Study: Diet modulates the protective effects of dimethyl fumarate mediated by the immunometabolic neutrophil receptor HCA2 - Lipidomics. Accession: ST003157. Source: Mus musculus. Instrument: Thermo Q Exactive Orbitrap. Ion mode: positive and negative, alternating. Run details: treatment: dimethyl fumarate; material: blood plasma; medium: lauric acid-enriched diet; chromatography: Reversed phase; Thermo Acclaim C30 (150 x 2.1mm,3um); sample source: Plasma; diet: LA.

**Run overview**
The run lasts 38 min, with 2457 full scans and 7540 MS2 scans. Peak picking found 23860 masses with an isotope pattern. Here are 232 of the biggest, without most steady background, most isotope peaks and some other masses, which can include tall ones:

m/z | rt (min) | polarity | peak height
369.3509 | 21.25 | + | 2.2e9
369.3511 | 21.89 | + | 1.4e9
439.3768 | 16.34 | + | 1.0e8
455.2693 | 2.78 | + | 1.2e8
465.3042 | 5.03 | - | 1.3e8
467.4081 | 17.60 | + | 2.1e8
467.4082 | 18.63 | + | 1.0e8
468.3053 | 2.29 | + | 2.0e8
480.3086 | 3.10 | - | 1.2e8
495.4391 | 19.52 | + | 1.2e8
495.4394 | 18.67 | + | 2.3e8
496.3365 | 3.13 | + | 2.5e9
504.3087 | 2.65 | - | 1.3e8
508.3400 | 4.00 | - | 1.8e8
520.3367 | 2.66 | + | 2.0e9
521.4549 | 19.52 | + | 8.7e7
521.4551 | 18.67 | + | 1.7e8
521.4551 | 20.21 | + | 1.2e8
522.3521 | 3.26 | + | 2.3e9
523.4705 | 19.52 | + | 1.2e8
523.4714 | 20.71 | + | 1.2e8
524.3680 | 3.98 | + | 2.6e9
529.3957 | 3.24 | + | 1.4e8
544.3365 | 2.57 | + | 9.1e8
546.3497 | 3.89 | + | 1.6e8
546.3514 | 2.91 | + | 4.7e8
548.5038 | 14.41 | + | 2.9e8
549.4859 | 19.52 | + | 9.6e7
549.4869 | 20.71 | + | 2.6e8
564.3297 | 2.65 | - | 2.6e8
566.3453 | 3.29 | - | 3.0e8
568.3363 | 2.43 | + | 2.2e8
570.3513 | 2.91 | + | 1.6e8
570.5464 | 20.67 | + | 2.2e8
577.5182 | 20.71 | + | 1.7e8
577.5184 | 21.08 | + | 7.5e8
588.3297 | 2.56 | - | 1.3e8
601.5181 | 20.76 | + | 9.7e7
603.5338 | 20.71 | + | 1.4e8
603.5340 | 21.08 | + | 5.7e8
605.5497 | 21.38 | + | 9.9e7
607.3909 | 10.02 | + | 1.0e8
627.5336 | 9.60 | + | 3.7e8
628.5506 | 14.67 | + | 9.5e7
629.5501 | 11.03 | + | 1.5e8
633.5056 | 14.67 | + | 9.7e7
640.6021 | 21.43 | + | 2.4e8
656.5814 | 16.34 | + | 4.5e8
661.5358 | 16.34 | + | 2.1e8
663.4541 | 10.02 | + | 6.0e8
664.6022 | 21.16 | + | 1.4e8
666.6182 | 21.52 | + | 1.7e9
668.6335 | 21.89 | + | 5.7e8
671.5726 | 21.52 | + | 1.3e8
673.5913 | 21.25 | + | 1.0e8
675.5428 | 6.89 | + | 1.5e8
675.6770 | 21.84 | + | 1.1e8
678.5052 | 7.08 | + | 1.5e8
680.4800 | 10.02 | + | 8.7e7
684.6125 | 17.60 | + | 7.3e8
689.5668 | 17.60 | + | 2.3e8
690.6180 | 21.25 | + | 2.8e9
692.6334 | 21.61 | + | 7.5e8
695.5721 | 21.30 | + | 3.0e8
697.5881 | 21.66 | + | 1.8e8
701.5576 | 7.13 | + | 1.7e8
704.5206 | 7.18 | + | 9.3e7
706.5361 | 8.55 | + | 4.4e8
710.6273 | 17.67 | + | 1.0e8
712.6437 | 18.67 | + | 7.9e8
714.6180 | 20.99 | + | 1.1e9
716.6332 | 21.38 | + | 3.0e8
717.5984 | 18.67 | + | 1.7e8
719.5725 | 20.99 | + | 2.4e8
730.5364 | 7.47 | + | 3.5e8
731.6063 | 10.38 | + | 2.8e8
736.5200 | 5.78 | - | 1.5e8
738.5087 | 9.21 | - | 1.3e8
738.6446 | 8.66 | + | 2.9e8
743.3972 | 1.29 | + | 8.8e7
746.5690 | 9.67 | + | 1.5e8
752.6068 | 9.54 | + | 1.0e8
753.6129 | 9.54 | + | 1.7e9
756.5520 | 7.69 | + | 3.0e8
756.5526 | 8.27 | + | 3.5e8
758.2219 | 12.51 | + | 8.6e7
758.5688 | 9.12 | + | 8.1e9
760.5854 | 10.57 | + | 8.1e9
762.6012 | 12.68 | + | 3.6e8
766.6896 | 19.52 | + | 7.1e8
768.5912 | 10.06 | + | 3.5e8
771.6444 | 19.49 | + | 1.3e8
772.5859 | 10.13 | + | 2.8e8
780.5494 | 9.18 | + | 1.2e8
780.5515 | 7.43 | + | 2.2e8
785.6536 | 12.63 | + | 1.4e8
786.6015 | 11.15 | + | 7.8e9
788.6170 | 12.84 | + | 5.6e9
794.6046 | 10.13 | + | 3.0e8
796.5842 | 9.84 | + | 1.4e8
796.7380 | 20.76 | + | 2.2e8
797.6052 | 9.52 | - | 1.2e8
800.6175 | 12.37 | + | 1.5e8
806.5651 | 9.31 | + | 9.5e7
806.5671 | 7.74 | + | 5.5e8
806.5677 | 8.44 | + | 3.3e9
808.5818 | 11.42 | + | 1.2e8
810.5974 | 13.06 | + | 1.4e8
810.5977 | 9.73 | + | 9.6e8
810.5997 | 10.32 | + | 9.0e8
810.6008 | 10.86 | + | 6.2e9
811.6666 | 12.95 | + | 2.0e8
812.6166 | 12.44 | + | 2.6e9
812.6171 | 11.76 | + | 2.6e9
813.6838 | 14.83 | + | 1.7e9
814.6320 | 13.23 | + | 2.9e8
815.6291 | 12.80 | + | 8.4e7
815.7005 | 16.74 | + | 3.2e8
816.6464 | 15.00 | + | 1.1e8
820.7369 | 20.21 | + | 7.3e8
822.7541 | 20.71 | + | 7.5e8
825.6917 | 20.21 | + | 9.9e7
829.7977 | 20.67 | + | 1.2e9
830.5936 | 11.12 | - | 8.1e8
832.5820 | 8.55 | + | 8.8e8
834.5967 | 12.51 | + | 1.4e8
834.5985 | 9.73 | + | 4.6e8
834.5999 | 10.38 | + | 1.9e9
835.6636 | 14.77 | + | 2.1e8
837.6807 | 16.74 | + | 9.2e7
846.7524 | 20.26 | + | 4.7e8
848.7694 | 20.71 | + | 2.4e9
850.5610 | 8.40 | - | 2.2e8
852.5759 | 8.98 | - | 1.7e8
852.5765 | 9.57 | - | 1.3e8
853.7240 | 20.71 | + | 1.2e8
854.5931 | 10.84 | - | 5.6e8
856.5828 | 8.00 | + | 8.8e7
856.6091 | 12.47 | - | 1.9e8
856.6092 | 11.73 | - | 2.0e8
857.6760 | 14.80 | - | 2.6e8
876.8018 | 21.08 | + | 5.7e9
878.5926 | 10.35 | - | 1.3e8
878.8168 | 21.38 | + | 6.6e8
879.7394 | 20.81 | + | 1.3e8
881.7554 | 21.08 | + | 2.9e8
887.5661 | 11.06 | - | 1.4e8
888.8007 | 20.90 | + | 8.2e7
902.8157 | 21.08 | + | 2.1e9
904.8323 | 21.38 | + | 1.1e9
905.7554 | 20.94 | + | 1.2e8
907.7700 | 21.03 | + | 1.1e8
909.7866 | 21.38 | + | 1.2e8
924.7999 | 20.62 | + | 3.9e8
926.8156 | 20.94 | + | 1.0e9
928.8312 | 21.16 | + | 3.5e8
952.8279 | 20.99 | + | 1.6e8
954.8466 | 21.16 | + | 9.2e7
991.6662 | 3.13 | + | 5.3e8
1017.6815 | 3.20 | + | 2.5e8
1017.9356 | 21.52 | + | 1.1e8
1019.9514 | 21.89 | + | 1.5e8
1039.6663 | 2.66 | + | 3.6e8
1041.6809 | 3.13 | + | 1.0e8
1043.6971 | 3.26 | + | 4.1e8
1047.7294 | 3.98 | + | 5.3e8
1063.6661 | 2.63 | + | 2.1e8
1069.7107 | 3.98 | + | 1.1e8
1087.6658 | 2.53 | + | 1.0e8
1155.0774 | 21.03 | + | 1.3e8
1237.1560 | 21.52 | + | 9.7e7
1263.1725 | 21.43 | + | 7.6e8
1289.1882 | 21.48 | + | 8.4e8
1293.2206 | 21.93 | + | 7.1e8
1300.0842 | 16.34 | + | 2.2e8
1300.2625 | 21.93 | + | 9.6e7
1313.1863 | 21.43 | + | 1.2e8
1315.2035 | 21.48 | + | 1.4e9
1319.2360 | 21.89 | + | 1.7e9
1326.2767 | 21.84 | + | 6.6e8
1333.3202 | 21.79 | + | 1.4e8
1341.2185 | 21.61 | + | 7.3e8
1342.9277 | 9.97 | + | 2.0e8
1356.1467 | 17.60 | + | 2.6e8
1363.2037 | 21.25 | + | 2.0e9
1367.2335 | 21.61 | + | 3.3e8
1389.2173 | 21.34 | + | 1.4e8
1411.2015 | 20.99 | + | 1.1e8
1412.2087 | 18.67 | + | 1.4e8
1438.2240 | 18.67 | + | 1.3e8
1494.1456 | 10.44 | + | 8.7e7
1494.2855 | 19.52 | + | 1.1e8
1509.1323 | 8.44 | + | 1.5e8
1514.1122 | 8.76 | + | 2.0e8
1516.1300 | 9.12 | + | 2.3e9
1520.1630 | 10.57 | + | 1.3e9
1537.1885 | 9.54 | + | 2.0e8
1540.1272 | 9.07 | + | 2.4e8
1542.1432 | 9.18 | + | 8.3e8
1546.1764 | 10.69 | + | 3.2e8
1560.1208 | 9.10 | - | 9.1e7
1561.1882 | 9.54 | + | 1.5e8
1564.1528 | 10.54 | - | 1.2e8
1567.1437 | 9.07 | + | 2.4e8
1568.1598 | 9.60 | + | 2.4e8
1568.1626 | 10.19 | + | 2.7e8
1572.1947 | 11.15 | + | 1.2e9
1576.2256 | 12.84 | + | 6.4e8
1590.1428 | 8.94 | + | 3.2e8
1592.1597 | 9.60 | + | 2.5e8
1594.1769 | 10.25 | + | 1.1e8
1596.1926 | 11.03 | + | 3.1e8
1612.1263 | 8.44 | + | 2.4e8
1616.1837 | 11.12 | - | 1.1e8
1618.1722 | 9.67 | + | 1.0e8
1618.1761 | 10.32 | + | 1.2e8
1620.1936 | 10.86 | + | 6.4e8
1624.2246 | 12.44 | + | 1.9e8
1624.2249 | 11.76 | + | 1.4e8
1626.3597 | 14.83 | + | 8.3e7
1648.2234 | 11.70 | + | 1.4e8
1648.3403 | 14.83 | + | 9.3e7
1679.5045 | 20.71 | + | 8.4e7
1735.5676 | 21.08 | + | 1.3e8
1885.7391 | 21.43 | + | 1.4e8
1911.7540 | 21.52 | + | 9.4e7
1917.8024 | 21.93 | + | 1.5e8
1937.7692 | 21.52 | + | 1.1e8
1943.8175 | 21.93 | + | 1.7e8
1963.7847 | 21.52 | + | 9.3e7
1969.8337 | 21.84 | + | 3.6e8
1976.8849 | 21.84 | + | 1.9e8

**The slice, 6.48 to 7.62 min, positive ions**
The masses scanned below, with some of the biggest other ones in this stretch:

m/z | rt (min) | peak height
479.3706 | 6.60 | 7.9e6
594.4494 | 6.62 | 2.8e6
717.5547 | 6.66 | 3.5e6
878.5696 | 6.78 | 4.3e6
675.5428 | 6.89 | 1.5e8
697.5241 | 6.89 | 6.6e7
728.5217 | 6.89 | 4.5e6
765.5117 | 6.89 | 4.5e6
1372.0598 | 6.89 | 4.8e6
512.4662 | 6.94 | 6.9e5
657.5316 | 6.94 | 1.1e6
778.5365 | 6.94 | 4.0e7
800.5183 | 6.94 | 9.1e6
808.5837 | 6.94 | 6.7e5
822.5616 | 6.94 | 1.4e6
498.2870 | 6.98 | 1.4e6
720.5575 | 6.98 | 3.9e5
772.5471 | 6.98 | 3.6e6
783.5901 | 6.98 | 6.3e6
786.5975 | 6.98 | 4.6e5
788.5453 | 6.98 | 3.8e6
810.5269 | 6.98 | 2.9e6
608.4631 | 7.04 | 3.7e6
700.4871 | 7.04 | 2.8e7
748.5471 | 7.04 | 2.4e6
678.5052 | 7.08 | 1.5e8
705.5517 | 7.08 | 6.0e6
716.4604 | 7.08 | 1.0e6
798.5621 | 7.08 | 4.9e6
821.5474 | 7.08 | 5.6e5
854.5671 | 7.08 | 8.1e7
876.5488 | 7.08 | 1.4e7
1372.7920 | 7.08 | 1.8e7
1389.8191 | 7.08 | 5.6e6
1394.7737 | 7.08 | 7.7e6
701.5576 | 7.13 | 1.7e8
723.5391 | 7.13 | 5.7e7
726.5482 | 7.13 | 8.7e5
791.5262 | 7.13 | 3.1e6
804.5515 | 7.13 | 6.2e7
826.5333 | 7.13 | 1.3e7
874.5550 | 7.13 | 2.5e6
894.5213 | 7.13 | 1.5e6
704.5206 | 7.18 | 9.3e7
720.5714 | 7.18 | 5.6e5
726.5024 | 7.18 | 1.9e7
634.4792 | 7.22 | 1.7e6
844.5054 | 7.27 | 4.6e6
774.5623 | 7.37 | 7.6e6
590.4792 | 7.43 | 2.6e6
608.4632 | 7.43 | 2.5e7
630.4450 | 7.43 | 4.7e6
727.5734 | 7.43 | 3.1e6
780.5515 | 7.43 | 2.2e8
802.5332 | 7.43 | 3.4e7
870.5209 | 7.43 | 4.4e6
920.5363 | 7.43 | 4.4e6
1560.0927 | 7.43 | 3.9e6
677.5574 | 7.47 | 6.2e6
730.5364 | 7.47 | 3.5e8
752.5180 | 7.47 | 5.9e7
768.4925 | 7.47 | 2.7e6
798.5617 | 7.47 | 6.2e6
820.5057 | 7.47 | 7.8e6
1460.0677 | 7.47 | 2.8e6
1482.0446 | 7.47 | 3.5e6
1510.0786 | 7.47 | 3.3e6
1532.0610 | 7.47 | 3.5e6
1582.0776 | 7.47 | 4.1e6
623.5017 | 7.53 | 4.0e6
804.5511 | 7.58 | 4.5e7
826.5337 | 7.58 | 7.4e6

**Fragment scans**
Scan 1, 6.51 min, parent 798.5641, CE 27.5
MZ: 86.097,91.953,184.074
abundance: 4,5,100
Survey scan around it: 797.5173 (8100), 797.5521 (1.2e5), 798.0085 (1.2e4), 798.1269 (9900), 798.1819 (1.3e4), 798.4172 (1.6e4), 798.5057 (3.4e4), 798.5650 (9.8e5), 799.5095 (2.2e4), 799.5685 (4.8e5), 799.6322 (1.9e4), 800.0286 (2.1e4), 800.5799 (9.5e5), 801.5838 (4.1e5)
Lipid PC 36:4;O (C44H80NO9P, [M+H]+); chains and positions are not fixed.
Peak formulas, by exact mass: m/z 86.097 C5H12N+; m/z 184.074 C5H15NO4P+

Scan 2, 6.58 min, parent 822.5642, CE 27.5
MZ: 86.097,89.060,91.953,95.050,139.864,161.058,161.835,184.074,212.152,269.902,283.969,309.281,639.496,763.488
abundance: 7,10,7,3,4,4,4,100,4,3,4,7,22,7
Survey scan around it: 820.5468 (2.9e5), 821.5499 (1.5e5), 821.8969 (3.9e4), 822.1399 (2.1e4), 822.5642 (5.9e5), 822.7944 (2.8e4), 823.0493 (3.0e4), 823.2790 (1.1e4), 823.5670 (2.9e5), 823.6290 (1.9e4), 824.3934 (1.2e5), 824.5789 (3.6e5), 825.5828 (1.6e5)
Tentatively the lipid PC 38:6;O (C46H80NO9P, [M+H]+).
Peak formulas, by exact mass: m/z 86.097 C5H12N+; m/z 184.074 C5H15NO4P+; m/z 309.281 C20H37O2+; m/z 763.488 C43H72O9P+ (C3H9N lost)

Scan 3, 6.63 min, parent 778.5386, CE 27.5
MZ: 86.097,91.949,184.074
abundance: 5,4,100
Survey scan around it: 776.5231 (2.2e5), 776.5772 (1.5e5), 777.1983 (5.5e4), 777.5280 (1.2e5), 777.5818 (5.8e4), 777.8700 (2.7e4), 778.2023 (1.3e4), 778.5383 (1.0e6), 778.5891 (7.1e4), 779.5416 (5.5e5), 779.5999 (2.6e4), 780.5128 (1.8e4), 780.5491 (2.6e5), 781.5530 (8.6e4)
Fragments are those of a phosphatidylcholine. Mass fits PC 36:6, C44H76NO8P, as [M+H]+.
Peak formulas, by exact mass: m/z 86.097 C5H12N+; m/z 184.074 C5H15NO4P+

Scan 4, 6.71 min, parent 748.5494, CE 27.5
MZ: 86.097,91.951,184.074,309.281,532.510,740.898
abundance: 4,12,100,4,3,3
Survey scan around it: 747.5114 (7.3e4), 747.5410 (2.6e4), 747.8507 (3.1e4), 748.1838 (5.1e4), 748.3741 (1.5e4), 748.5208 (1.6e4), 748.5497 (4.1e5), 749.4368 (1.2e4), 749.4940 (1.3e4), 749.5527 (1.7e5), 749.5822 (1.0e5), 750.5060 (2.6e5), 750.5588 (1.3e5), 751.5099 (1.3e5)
Likely formula C40H78NO9P ([M+H]+, ion C40H79NO9P+). Likely class: Glycerophospholipids.
Peak formulas, by exact mass: m/z 86.097 C5H12N+; m/z 184.074 C5H15NO4P+

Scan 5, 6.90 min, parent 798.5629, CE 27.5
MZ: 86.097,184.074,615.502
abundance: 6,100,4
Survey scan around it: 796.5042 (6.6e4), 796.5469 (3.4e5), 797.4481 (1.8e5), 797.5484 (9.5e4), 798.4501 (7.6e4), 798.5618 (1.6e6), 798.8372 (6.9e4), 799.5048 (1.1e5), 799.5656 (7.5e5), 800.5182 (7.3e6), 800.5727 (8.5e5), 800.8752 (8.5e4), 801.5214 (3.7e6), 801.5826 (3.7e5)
Lipid PC 36:4;O (C44H80NO9P, [M+H]+); chains and positions are not fixed.
Peak formulas, by exact mass: m/z 86.097 C5H12N+; m/z 184.074 C5H15NO4P+

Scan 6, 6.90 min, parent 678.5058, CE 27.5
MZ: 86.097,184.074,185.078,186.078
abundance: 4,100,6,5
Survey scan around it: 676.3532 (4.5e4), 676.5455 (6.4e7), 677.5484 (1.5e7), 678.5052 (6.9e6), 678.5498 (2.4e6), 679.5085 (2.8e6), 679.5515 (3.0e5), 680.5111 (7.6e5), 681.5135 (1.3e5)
phosphatidylcholine; PC 28:0; C36H72NO8P; [M+H]+. Only the total of carbons and double bonds is known.
Peak formulas, by exact mass: m/z 184.074 C5H15NO4P+

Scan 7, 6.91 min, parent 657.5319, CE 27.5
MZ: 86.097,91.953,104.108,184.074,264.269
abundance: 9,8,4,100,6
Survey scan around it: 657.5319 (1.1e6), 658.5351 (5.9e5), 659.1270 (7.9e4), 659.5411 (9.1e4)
Likely formula C37H75N2O6P ([M+H-H2O]+, ion C37H74N2O5P+). Likely class: Sphingolipids.
Peak formulas, by exact mass: m/z 86.097 C5H12N+; m/z 104.108 C5H14NO+; m/z 184.074 C5H15NO4P+; m/z 264.269 C18H34N+

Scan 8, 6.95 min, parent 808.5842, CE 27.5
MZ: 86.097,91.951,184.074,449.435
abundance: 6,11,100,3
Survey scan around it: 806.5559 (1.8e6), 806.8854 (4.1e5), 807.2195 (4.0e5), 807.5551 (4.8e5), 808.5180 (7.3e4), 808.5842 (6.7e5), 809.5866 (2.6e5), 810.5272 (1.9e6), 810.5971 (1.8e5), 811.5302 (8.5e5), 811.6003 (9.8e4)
phosphatidylcholine; PC 38:5; C46H82NO8P; [M+H]+.
Peak formulas, by exact mass: m/z 86.097 C5H12N+; m/z 184.074 C5H15NO4P+

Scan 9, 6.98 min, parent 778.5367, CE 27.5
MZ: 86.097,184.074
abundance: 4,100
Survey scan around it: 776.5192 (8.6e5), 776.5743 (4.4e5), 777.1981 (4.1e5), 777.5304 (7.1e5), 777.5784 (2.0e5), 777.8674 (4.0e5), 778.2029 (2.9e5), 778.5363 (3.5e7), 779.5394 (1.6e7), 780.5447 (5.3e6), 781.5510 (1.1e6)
Likely formula C44H76NO8P ([M+H]+, ion C44H77NO8P+). Likely class: Glycerophospholipids.
Peak formulas, by exact mass: m/z 86.097 C5H12N+; m/z 184.074 C5H15NO4P+

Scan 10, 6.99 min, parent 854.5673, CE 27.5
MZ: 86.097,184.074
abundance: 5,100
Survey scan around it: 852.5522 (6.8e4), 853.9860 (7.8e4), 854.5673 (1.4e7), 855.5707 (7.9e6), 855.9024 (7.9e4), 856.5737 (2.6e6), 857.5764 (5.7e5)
Lipid PC 42:10 (C50H80NO8P, [M+H]+); chains and positions are not fixed.
Peak formulas, by exact mass: m/z 86.097 C5H12N+; m/z 184.074 C5H15NO4P+

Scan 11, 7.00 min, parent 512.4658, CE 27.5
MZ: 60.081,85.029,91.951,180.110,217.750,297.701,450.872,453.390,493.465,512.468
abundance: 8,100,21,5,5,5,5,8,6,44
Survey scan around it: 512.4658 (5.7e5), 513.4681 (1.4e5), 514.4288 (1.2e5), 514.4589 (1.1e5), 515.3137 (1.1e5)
Fragments are those of a acylcarnitine. Mass fits CAR 24:0, C31H61NO4, as [M+H]+. The spectrum gives chain length, not branching or attachment site.
Peak formulas, by exact mass: m/z 60.081 C3H10N+; m/z 85.029 C4H5O2+; m/z 512.468 C31H62NO4+ (precursor)

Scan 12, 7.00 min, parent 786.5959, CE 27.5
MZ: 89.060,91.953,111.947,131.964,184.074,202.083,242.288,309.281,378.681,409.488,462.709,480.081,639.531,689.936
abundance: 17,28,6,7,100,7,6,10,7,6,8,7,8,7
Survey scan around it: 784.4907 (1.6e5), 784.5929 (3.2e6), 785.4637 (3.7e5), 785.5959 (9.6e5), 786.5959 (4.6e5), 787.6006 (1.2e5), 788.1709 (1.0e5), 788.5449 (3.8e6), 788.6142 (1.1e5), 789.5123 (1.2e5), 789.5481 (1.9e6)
phosphatidylcholine; PC 36:2; C44H84NO8P; [M+H]+.
Peak formulas, by exact mass: m/z 184.074 C5H15NO4P+; m/z 202.083 C5H17NO5P+; m/z 309.281 C20H37O2+

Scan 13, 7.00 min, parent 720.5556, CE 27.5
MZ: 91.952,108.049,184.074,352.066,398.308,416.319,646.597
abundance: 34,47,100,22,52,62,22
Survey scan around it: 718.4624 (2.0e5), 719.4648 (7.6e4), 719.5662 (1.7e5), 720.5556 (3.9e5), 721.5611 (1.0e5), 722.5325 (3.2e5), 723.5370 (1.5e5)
Level 3: PC 31:0 | C39H78NO8P | [M+H]+. Sum composition; the individual chains are not resolved.
Peak formulas, by exact mass: m/z 184.074 C5H15NO4P+

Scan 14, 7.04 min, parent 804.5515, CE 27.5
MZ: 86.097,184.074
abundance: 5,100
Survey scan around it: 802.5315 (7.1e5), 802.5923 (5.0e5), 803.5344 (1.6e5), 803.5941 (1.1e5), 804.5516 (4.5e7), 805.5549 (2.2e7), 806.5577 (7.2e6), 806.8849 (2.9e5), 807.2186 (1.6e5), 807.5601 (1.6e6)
Likely formula C46H78NO8P ([M+H]+, ion C46H79NO8P+). Likely class: Glycerophospholipids.
Peak formulas, by exact mass: m/z 86.097 C5H12N+; m/z 184.074 C5H15NO4P+

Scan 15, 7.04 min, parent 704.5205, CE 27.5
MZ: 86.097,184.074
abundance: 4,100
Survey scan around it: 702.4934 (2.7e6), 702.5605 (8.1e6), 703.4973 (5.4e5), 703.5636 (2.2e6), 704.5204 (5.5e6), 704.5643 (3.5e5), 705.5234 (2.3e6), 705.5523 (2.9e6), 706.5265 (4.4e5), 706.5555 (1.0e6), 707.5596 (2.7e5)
Lipid PC 30:1 (C38H74NO8P, [M+H]+); chains and positions are not fixed.
Peak formulas, by exact mass: m/z 184.074 C5H15NO4P+

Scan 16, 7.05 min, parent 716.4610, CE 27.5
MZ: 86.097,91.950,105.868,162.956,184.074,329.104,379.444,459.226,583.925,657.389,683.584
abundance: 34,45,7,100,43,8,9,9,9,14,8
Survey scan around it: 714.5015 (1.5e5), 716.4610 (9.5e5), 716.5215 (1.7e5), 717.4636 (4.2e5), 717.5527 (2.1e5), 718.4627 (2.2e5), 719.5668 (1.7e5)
Appears at about the same time as scan 6, and the two masses fit one molecule, C36H72NO8P, as [M+H]+ there and [M+K]+ here. Lipid PC 28:0 (C36H72NO8P, [M+K]+); chains and positions are not fixed. Another ion of the same compound would help confirm this.
Peak formulas, by exact mass: m/z 86.097 C5H12N+; m/z 162.956 C2H5KO4P+; m/z 459.226 C21H41KO6P+; m/z 657.389 C33H63KO8P+ (C3H9N lost)

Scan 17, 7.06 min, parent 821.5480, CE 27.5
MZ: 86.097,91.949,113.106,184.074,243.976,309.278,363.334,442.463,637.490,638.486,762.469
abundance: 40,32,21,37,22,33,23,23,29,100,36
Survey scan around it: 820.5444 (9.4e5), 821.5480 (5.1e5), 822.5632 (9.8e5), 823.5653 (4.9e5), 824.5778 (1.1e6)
Tentatively the lipid PC 36:4;O (C44H80NO9P, [M+Na]+). What was isolated is the M+1 isotope of that ion.

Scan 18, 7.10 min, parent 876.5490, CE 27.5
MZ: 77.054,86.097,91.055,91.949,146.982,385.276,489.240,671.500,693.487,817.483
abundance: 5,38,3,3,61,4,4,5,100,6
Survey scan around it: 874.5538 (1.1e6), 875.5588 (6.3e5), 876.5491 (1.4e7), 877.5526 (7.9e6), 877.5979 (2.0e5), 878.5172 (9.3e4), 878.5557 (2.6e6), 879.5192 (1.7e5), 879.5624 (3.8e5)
Elutes with scan 10, and the two masses fit one molecule, C50H80NO8P, as [M+H]+ there and [M+Na]+ here. So this ion is probably C50H80NNaO8P+.
Peak formulas, by exact mass: m/z 86.097 C5H12N+; m/z 146.982 C2H5NaO4P+; m/z 817.483 C47H71NaO8P+ (C3H9N lost)

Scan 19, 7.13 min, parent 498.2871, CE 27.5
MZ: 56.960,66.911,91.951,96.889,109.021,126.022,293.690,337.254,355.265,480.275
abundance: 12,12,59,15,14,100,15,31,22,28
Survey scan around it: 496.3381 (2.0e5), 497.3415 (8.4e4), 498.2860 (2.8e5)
Ion formula probably C26H44NO6S+. Likely class: Steroids and steroid derivatives.
Peak formulas, by exact mass: m/z 126.022 C2H8NO3S+; m/z 337.254 C24H33O+; m/z 480.275 C26H42NO5S+ (H2O lost)

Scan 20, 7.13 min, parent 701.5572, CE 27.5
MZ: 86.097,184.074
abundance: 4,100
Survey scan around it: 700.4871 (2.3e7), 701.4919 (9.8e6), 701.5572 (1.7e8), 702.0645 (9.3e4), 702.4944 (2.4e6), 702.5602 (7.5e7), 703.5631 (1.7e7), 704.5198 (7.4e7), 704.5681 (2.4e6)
[M+H]+ of SM 34:2;O2, C39H77N2O6P (rule-based lipid annotation). Only the total of carbons and double bonds is known.
Peak formulas, by exact mass: m/z 86.097 C5H12N+; m/z 184.074 C5H15NO4P+

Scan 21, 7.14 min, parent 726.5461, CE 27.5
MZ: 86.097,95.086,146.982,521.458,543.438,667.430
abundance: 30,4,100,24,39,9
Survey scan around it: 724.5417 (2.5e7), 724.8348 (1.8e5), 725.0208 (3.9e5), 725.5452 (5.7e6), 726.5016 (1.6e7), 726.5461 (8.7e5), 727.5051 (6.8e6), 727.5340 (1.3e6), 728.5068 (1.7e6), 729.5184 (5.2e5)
Fragments with one fitting formula: 86.097 C5H12N+. Ranked ion formulas (unconfirmed): C39H78NNaO7P+ 0.09. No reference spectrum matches. The spectrum may be mixed.

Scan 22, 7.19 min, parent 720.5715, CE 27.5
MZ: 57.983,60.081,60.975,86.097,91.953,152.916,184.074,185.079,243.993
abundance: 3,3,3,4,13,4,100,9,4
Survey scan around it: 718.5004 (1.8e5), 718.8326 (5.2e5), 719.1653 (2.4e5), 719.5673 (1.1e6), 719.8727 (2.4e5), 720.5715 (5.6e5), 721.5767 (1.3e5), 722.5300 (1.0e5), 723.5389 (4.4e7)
Tentatively the lipid SM 34:1;O3 (C39H79N2O7P, [M+H]+). What was isolated is the M+1 isotope of that ion.

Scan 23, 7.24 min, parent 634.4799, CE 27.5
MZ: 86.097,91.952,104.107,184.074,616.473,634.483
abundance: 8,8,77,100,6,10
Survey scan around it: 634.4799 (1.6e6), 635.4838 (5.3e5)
Likely formula C34H68NO7P ([M+H]+, ion C34H69NO7P+). Likely class: Glycerophospholipids.
Peak formulas, by exact mass: m/z 86.097 C5H12N+; m/z 104.107 C5H14NO+; m/z 184.074 C5H15NO4P+; m/z 616.473 C34H67NO6P+ (H2O lost); m/z 634.483 C34H69NO7P+ (precursor)

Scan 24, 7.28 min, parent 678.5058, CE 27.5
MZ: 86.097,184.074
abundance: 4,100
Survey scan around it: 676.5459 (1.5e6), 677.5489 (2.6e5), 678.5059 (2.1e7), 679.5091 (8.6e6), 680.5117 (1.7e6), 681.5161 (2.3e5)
Likely formula C36H72NO8P ([M+H]+, ion C36H73NO8P+). Likely class: Glycerophospholipids.
Peak formulas, by exact mass: m/z 184.074 C5H15NO4P+

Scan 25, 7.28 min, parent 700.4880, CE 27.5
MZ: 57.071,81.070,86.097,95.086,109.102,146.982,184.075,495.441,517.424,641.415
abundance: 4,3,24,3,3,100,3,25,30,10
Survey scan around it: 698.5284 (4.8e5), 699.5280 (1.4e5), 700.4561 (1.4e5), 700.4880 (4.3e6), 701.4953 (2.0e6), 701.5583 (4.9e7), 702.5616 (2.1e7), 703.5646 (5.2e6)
This mass peaks at the same time as that of scan 6, and together they fit one molecule, C36H72NO8P, as [M+H]+ there and [M+Na]+ here. [M+Na]+ of PC 28:0, C36H72NO8P; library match, given at the level the spectrum supports. Sum composition; the individual chains are not resolved. Compound class: phosphatidylcholine.
Peak formulas, by exact mass: m/z 57.071 C4H9+; m/z 81.070 C6H9+; m/z 86.097 C5H12N+; m/z 95.086 C7H11+; m/z 109.102 C8H13+; m/z 146.982 C2H5NaO4P+

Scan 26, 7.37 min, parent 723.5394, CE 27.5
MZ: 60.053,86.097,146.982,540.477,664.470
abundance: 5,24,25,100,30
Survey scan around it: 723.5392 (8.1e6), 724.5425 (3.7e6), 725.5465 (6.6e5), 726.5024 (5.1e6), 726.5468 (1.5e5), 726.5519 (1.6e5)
This mass peaks at the same time as that of scan 20, and the two masses fit one molecule, C39H77N2O6P, as [M+H]+ there and [M+Na]+ here. Lipid SM 34:2;O2 (C39H77N2O6P, [M+Na]+); chains and positions are not fixed.
Peak formulas, by exact mass: m/z 86.097 C5H12N+; m/z 146.982 C2H5NaO4P+; m/z 664.470 C36H68NNaO6P+ (C3H9N lost)

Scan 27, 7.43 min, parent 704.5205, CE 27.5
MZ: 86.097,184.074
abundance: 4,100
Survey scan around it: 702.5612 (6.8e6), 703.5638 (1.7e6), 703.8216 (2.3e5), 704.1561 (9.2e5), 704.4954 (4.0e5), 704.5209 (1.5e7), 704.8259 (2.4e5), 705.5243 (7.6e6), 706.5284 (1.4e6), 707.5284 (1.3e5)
Lipid PC 30:1 (C38H74NO8P, [M+H]+); chains and positions are not fixed.
Peak formulas, by exact mass: m/z 184.074 C5H15NO4P+

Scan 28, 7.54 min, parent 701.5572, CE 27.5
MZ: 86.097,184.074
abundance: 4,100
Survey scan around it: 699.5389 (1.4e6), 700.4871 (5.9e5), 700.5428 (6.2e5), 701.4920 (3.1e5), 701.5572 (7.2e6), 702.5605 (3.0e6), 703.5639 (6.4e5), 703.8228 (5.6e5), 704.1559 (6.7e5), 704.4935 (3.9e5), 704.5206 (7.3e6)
Likely formula C39H77N2O6P ([M+H]+, ion C39H78N2O6P+). Likely class: Sphingolipids.
Peak formulas, by exact mass: m/z 86.097 C5H12N+; m/z 184.074 C5H15NO4P+

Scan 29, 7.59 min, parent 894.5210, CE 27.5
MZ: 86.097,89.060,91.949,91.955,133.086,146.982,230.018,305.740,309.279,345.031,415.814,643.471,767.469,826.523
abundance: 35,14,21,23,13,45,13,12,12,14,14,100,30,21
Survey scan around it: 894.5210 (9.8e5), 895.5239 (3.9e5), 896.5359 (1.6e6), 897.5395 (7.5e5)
Fragments with one fitting formula: 89.060 C4H9O2+, 86.097 C5H12N+. No formula scored well. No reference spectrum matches.

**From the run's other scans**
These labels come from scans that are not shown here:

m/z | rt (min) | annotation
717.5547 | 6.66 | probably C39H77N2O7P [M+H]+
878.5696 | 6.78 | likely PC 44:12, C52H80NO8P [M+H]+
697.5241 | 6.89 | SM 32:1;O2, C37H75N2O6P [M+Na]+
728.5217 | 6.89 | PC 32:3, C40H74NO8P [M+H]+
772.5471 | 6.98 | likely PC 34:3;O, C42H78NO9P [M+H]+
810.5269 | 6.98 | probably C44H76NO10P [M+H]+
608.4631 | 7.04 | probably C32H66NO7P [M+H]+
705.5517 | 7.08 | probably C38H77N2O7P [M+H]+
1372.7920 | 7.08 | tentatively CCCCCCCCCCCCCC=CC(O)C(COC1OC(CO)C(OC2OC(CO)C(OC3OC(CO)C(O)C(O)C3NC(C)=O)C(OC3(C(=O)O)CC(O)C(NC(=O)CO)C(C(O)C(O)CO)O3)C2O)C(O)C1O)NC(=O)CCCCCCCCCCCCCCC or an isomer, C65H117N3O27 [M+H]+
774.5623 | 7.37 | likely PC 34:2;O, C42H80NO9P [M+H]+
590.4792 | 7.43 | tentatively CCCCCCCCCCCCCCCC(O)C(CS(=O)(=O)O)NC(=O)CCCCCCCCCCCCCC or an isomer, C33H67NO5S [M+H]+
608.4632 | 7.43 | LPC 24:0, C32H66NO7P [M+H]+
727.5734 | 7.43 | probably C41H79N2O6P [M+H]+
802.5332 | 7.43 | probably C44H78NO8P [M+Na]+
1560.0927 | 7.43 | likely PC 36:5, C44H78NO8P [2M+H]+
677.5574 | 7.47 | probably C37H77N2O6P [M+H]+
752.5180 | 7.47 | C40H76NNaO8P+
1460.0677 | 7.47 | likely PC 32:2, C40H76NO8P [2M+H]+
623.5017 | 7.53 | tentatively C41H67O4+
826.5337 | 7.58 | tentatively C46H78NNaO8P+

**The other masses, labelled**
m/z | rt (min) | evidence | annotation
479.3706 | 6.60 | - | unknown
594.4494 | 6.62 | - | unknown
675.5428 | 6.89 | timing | probably [M+H]+ of the molecule that gives 697.5241 (SM 32:1;O2)
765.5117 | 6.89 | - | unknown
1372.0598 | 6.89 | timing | probably [2M+Na]+ of the molecule that gives 697.5241 (SM 32:1;O2)
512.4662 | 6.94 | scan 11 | CAR 24:0, C31H61NO4 [M+H]+
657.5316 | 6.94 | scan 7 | probably C37H75N2O6P [M+H-H2O]+
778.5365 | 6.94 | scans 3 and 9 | PC 36:6, C44H76NO8P [M+H]+
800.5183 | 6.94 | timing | probably [M+Na]+ of the molecule that gives 778.5365 (PC 36:6)
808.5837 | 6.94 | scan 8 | PC 38:5, C46H82NO8P [M+H]+
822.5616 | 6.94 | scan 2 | tentatively PC 38:6;O, C46H80NO9P [M+H]+
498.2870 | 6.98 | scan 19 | tentatively C26H44NO6S+
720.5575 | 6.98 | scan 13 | PC 31:0, C39H78NO8P [M+H]+
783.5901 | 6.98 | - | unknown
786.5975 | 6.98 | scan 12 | PC 36:2, C44H84NO8P [M+H]+
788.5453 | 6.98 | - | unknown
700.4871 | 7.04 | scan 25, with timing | probably [M+Na]+ of the molecule that gives 678.5052 (PC 28:0)
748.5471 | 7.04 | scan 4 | probably C40H78NO9P [M+H]+
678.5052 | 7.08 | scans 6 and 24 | PC 28:0, C36H72NO8P [M+H]+
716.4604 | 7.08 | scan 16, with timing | probably [M+K]+ of the molecule that gives 678.5052 (PC 28:0)
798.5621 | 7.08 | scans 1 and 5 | PC 36:4;O, C44H80NO9P [M+H]+
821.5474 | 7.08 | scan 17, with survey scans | probably an isotope peak of 820.5442
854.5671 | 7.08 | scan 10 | PC 42:10, C50H80NO8P [M+H]+
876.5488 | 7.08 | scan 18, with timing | probably [M+Na]+ of the molecule that gives 854.5671 (PC 42:10)
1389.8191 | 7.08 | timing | probably [M+NH4]+ of the molecule that gives 1372.7920 (C65H117N3O27)
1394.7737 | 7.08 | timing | probably [M+Na]+ of the molecule that gives 1372.7920 (C65H117N3O27)
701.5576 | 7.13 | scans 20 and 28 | SM 34:2;O2, C39H77N2O6P [M+H]+
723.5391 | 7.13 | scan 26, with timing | probably [M+Na]+ of the molecule that gives 701.5576 (SM 34:2;O2)
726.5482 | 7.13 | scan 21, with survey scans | probably an isotope peak of 723.5391
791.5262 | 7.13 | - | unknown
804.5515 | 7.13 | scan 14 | probably C46H78NO8P [M+H]+
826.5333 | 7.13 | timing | probably [M+Na]+ of the molecule that gives 804.5515 (C46H78NO8P)
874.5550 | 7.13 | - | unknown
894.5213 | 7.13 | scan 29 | unknown
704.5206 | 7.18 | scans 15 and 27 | PC 30:1, C38H74NO8P [M+H]+
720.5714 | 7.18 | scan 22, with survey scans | probably an isotope peak of 719.5675
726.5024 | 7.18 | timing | probably [M+Na]+ of the molecule that gives 704.5206 (PC 30:1)
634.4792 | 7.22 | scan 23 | probably C34H68NO7P [M+H]+
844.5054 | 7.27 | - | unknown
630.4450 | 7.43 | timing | probably [M+Na]+ of the molecule that gives 608.4632 (LPC 24:0)
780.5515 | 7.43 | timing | probably [M+H]+ of the molecule that gives 1560.0927 (likely PC 36:5)
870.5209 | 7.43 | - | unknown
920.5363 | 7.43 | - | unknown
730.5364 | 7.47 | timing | probably [M+H]+ of the molecule that gives 1460.0677 (likely PC 32:2)
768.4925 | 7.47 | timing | probably [M+K]+ of the molecule that gives 1460.0677 (likely PC 32:2)
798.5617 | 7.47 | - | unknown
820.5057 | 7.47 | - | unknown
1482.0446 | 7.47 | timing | probably [2M+Na]+ of the molecule that gives 1460.0677 (likely PC 32:2)
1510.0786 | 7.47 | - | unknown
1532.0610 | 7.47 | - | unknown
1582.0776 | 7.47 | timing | probably [2M+Na]+ of the molecule that gives 1560.0927 (likely PC 36:5)
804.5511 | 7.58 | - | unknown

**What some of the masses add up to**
- At 6.89 min, 3 masses probably come from one molecule, SM 32:1;O2 (C37H75N2O6P): 697.5241 [M+Na]+, 675.5428 [M+H]+ and 1372.0598 [2M+Na]+.
- At 6.94 min, 2 masses probably come from one molecule, PC 36:6 (C44H76NO8P): 778.5365 [M+H]+ and 800.5183 [M+Na]+.
- At 7.08 min, 3 masses probably come from one molecule, PC 28:0 (C36H72NO8P): 678.5052 [M+H]+, 700.4871 [M+Na]+ and 716.4604 [M+K]+.
- At 7.08 min, 2 masses probably come from one molecule, PC 42:10 (C50H80NO8P): 854.5671 [M+H]+ and 876.5488 [M+Na]+.
- At 7.08 min, 3 masses probably come from one molecule, tentatively CCCCCCCCCCCCCC=CC(O)C(COC1OC(CO)C(OC2OC(CO)C(OC3OC(CO)C(O)C(O)C3NC(C)=O)C(OC3(C(=O)O)CC(O)C(NC(=O)CO)C(C(O)C(O)CO)O3)C2O)C(O)C1O)NC(=O)CCCCCCCCCCCCCCC or an isomer (C65H117N3O27): 1372.7920 [M+H]+, 1394.7737 [M+Na]+ and 1389.8191 [M+NH4]+.
- At 7.13 min, 2 masses probably come from one molecule, SM 34:2;O2 (C39H77N2O6P): 701.5576 [M+H]+ and 723.5391 [M+Na]+.
- At 7.13 min, 2 masses probably come from one molecule, C46H78NO8P: 804.5515 [M+H]+ and 826.5333 [M+Na]+.
- At 7.18 min, 2 masses probably come from one molecule, PC 30:1 (C38H74NO8P): 704.5206 [M+H]+ and 726.5024 [M+Na]+.
- At 7.43 min, 2 masses probably come from one molecule, LPC 24:0 (C32H66NO7P): 608.4632 [M+H]+ and 630.4450 [M+Na]+.
- At 7.43 min, 3 masses probably come from one molecule, likely PC 36:5 (C44H78NO8P): 1560.0927 [2M+H]+, 780.5515 [M+H]+ and 1582.0776 [2M+Na]+.
- At 7.47 min, 4 masses probably come from one molecule, likely PC 32:2 (C40H76NO8P): 1460.0677 [2M+H]+, 730.5364 [M+H]+, 768.4925 [M+K]+ and 1482.0446 [2M+Na]+.